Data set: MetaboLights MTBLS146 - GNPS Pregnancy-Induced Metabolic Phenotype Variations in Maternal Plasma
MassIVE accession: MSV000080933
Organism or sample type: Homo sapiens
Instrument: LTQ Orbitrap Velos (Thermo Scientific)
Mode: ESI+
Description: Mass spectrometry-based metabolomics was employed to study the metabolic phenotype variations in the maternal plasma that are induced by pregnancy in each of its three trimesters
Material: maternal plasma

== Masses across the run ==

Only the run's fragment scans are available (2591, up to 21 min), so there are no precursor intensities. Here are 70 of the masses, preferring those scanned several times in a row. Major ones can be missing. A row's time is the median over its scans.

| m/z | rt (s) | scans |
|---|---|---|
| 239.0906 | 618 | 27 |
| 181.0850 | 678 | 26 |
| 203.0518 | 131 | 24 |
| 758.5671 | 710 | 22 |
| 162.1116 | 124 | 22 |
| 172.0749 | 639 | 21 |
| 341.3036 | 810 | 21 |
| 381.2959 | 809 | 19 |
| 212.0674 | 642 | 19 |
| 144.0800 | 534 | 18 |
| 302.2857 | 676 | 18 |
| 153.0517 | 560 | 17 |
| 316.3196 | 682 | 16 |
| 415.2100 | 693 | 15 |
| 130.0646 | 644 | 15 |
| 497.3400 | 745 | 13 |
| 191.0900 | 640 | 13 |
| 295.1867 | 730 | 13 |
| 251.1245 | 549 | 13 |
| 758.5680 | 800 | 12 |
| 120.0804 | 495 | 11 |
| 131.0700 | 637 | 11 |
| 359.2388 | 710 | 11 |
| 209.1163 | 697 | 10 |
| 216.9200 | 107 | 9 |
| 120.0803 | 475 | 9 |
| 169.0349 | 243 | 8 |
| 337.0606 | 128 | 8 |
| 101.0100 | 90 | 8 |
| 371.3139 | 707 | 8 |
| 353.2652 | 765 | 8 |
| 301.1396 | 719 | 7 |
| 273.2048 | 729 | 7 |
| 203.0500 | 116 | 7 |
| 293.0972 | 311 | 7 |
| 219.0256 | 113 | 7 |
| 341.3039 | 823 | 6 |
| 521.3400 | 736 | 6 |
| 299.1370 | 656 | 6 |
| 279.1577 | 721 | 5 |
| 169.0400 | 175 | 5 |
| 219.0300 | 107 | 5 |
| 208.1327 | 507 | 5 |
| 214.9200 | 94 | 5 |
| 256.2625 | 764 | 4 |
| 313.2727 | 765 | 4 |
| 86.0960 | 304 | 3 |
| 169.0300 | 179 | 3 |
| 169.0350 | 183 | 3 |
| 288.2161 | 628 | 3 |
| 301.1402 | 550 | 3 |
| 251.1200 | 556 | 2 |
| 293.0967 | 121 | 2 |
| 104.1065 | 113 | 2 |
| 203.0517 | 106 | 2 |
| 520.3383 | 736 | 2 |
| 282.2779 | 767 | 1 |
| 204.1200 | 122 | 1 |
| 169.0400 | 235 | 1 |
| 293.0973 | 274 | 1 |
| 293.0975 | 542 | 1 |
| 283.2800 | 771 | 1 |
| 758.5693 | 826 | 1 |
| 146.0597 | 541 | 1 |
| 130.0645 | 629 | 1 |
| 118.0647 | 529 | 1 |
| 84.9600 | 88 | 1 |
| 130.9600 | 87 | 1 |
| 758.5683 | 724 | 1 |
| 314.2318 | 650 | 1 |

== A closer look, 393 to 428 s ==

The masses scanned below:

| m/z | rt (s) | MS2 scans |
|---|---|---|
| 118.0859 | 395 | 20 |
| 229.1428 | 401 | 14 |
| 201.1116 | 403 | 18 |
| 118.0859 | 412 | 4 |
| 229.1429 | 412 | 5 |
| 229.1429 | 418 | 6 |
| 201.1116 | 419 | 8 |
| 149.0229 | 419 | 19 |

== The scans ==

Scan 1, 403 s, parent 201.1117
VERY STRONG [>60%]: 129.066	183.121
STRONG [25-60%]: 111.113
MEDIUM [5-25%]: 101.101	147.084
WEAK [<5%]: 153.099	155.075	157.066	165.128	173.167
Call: Ion formula probably C10H17O4+. A better scan would help confirm this. Some main peaks are unassigned, so the spectrum may be mixed.

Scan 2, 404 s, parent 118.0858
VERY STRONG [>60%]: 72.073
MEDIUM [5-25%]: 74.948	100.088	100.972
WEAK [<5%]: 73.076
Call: Ion formula probably C5H12NO2+. A better scan would help confirm this. Some main peaks are unassigned, so the spectrum may be mixed.

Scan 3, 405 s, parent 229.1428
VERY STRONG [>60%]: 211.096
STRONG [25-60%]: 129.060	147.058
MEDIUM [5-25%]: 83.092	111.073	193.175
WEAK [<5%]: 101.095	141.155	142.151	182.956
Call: The ion is C12H21O4+. A better scan would help confirm this. Some main peaks are unassigned, so the spectrum may be mixed.

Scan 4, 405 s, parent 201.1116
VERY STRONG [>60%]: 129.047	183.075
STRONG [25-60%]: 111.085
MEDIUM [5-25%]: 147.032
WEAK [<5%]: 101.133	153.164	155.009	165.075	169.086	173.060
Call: Ion formula probably C10H17O4+. A better scan would help confirm this. Some main peaks are unassigned, so the spectrum may be mixed.

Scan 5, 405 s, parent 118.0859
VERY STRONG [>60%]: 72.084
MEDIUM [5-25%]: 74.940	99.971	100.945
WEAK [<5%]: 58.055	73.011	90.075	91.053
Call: Ion formula probably C5H12NO2+.

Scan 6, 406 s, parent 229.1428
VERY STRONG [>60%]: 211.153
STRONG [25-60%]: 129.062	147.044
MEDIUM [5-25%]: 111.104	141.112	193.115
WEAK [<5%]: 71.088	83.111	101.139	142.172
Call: Ion formula probably C12H21O4+. A better scan would help confirm this. Some main peaks are unassigned, so the spectrum may be mixed.

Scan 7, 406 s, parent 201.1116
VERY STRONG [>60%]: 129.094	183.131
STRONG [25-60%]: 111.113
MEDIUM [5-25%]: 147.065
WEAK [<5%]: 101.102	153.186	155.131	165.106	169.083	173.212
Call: Ion formula probably C10H17O4+. A better scan would help confirm this. Some main peaks are unassigned, so the spectrum may be mixed.

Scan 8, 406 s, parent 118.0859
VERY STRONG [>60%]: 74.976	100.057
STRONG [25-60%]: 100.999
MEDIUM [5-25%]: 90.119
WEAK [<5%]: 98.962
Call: Ion formula probably C5H12NO2+. A better scan would help confirm this. Some main peaks are unassigned, so the spectrum may be mixed.

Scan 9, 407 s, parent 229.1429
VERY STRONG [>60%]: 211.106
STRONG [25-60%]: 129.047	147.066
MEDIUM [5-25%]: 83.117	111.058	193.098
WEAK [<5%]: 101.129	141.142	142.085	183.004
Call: Ion formula probably C12H21O4+. A better scan would help confirm this. Some main peaks are unassigned, so the spectrum may be mixed.

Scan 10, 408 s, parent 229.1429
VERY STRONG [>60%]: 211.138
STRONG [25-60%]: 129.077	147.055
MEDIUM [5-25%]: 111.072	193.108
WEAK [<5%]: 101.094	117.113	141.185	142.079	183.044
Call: Ion formula probably C12H21O4+. A better scan would help confirm this. Some main peaks are unassigned, so the spectrum may be mixed.

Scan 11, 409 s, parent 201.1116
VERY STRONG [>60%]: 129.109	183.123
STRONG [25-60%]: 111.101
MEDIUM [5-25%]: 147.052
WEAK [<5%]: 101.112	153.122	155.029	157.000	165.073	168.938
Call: Ion formula probably C10H17O4+. A better scan would help confirm this. Some main peaks are unassigned, so the spectrum may be mixed.

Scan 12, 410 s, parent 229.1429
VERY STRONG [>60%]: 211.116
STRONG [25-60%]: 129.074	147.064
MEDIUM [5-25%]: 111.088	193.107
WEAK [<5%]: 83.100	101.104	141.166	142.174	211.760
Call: Ion formula probably C12H21O4+. A better scan would help confirm this. Some main peaks are unassigned, so the spectrum may be mixed.

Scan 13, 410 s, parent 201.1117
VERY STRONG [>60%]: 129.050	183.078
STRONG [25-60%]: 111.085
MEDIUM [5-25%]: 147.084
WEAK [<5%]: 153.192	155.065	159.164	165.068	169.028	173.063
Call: Ion formula probably C10H17O4+. A better scan would help confirm this. Some main peaks are unassigned, so the spectrum may be mixed.

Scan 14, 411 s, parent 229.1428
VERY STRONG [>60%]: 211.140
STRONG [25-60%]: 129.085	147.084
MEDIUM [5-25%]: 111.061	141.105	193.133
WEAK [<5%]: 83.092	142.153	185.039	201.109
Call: Ion C12H21O4+, likely [M+H]+ of C12H20O4; structure open. Some main peaks are unassigned, so the spectrum may be mixed.

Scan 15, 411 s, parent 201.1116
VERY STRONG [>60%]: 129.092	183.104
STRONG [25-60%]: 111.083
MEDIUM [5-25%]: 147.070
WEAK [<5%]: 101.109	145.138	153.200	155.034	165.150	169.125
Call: Ion formula probably C10H17O4+. A better scan would help confirm this.

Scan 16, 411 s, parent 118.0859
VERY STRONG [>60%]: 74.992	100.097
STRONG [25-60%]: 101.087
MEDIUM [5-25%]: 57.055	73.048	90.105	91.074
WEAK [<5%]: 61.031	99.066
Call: Ion formula probably C5H12NO2+. Some main peaks are unassigned, so the spectrum may be mixed.

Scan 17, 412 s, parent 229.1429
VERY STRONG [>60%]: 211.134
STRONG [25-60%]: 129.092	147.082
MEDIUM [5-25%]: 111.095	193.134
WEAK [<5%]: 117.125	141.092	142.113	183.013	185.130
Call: Ion formula probably C12H21O4+. (p = 0.72).
Fragment ions:
- m/z 211.134 C12H19O3+ (H2O lost)
- m/z 147.082 C10H11O+
- m/z 129.092 C7H13O2+ (C5H8O2 lost)

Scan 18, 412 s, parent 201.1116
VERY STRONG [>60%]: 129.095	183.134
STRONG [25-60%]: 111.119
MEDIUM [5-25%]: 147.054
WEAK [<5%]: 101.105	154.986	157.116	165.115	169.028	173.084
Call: Ion formula probably C10H17O4+. A better scan would help confirm this. Some main peaks are unassigned, so the spectrum may be mixed.

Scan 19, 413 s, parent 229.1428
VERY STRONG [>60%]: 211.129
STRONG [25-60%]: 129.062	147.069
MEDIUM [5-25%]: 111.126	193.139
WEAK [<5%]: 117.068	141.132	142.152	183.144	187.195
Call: Ion C12H21O4+, likely [M+H]+ of C12H20O4; structure open.

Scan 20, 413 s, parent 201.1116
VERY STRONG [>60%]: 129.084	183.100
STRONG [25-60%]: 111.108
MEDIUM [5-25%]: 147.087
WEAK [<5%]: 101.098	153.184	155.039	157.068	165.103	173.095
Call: Ion formula probably C10H17O4+. A better scan would help confirm this. Some main peaks are unassigned, so the spectrum may be mixed.

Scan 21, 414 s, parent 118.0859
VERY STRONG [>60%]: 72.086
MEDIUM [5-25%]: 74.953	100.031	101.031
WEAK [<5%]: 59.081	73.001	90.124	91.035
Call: Ion formula probably C5H12NO2+. Some main peaks are unassigned, so the spectrum may be mixed.

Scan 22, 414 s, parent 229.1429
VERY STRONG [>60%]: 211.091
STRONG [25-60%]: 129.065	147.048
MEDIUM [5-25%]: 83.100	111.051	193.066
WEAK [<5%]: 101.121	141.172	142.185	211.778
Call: Ion formula probably C12H21O4+. A better scan would help confirm this. Some main peaks are unassigned, so the spectrum may be mixed.

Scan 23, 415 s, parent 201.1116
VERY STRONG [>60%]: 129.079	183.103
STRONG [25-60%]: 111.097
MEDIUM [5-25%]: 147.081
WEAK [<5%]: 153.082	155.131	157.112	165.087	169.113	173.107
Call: Ion formula probably C10H17O4+. A better scan would help confirm this. Some main peaks are unassigned, so the spectrum may be mixed.

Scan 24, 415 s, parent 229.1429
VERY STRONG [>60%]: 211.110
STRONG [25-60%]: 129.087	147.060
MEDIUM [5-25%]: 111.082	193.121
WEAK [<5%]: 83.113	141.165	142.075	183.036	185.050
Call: Ion formula probably C12H21O4+. A better scan would help confirm this. Some main peaks are unassigned, so the spectrum may be mixed.

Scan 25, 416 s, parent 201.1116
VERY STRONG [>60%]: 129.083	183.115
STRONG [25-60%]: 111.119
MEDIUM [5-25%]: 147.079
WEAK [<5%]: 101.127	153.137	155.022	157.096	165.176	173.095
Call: Ion formula probably C10H17O4+. A better scan would help confirm this. Some main peaks are unassigned, so the spectrum may be mixed.

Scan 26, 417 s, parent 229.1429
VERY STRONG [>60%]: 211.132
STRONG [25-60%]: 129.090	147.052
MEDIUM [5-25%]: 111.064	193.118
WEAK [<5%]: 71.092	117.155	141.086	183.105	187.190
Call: Ion formula probably C12H21O4+. A better scan would help confirm this. (p = 0.84).
Fragment ions:
- m/z 211.132 C12H19O3+ (H2O lost)
- m/z 129.090 C7H13O2+ (C5H8O2 lost)

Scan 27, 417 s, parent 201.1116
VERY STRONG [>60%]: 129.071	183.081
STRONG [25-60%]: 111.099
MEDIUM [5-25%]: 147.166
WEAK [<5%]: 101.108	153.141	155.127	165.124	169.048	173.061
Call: Ion formula probably C10H17O4+. A better scan would help confirm this. Some main peaks are unassigned, so the spectrum may be mixed.

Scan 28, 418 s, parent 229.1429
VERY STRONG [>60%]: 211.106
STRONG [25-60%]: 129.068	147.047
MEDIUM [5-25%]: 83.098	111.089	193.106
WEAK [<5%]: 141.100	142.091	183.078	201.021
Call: Ion formula probably C12H21O4+. A better scan would help confirm this. Some main peaks are unassigned, so the spectrum may be mixed.

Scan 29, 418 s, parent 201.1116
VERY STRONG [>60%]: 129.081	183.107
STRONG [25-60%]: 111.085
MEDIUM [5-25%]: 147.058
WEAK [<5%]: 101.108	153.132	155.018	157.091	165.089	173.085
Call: Ion formula probably C10H17O4+. A better scan would help confirm this. Some main peaks are unassigned, so the spectrum may be mixed.

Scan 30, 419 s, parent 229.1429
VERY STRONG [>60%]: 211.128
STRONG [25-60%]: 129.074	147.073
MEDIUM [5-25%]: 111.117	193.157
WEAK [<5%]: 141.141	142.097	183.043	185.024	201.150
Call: Ion formula probably C12H21O4+. A better scan would help confirm this. Some main peaks are unassigned, so the spectrum may be mixed.

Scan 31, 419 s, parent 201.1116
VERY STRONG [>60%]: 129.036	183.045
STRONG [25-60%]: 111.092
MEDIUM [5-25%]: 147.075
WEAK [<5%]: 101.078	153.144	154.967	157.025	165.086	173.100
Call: Ion formula probably C10H17O4+. A better scan would help confirm this. Some main peaks are unassigned, so the spectrum may be mixed.

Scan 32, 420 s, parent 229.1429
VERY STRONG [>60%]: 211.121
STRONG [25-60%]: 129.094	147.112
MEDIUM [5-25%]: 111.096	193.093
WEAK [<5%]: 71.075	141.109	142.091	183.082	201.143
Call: Ion formula probably C12H21O4+. A better scan would help confirm this. Some main peaks are unassigned, so the spectrum may be mixed.

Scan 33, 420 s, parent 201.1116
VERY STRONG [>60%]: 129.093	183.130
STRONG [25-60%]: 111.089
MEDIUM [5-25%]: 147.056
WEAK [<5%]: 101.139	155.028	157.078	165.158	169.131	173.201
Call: Ion formula probably C10H17O4+. A better scan would help confirm this. Some main peaks are unassigned, so the spectrum may be mixed.

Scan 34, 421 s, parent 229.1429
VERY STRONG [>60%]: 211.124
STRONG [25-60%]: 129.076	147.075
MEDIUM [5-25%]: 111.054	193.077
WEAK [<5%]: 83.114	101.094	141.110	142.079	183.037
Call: Ion formula probably C12H21O4+. A better scan would help confirm this. Some main peaks are unassigned, so the spectrum may be mixed.

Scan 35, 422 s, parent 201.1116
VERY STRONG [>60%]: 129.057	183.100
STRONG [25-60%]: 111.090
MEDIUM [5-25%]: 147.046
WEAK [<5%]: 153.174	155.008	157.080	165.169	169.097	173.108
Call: Ion formula probably C10H17O4+. A better scan would help confirm this. Some main peaks are unassigned, so the spectrum may be mixed.

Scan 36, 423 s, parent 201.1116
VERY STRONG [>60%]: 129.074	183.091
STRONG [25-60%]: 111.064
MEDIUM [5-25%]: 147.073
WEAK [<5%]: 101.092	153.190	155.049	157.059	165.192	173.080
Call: Ion formula probably C10H17O4+. A better scan would help confirm this. Some main peaks are unassigned, so the spectrum may be mixed.

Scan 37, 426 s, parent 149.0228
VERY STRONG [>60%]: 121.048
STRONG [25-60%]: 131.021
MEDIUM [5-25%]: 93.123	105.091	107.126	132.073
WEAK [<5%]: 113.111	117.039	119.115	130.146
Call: Ion formula probably C8H5O3+. A better scan would help confirm this. Some main peaks are unassigned, so the spectrum may be mixed.

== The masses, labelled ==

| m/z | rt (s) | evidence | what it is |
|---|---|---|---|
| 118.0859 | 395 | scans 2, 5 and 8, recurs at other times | tentatively C5H12NO2+ (the spectrum may be mixed) (perhaps background, or a peak's tail) |
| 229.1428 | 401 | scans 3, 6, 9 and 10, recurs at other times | probably C12H21O4+ (the spectrum may be mixed) (perhaps background, or a peak's tail) |
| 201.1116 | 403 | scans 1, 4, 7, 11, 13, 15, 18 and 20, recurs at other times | tentatively C10H17O4+ (the spectrum may be mixed) (perhaps background, or a peak's tail) |
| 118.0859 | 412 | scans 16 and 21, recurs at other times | tentatively C5H12NO2+ (the spectrum may be mixed) (perhaps background, or a peak's tail) |
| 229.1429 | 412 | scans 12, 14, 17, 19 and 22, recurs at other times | probably C12H20O4 [M+H]+ (the spectrum may be mixed) (perhaps background, or a peak's tail) |
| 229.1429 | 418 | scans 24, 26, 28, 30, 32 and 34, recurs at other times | tentatively C12H21O4+ (the spectrum may be mixed) (perhaps background, or a peak's tail) |
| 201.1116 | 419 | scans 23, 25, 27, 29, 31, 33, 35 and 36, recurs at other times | tentatively C10H17O4+ (the spectrum may be mixed) (perhaps background, or a peak's tail) |
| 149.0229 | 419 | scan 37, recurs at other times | tentatively C8H5O3+ (the spectrum may be mixed) (perhaps background, or a peak's tail) |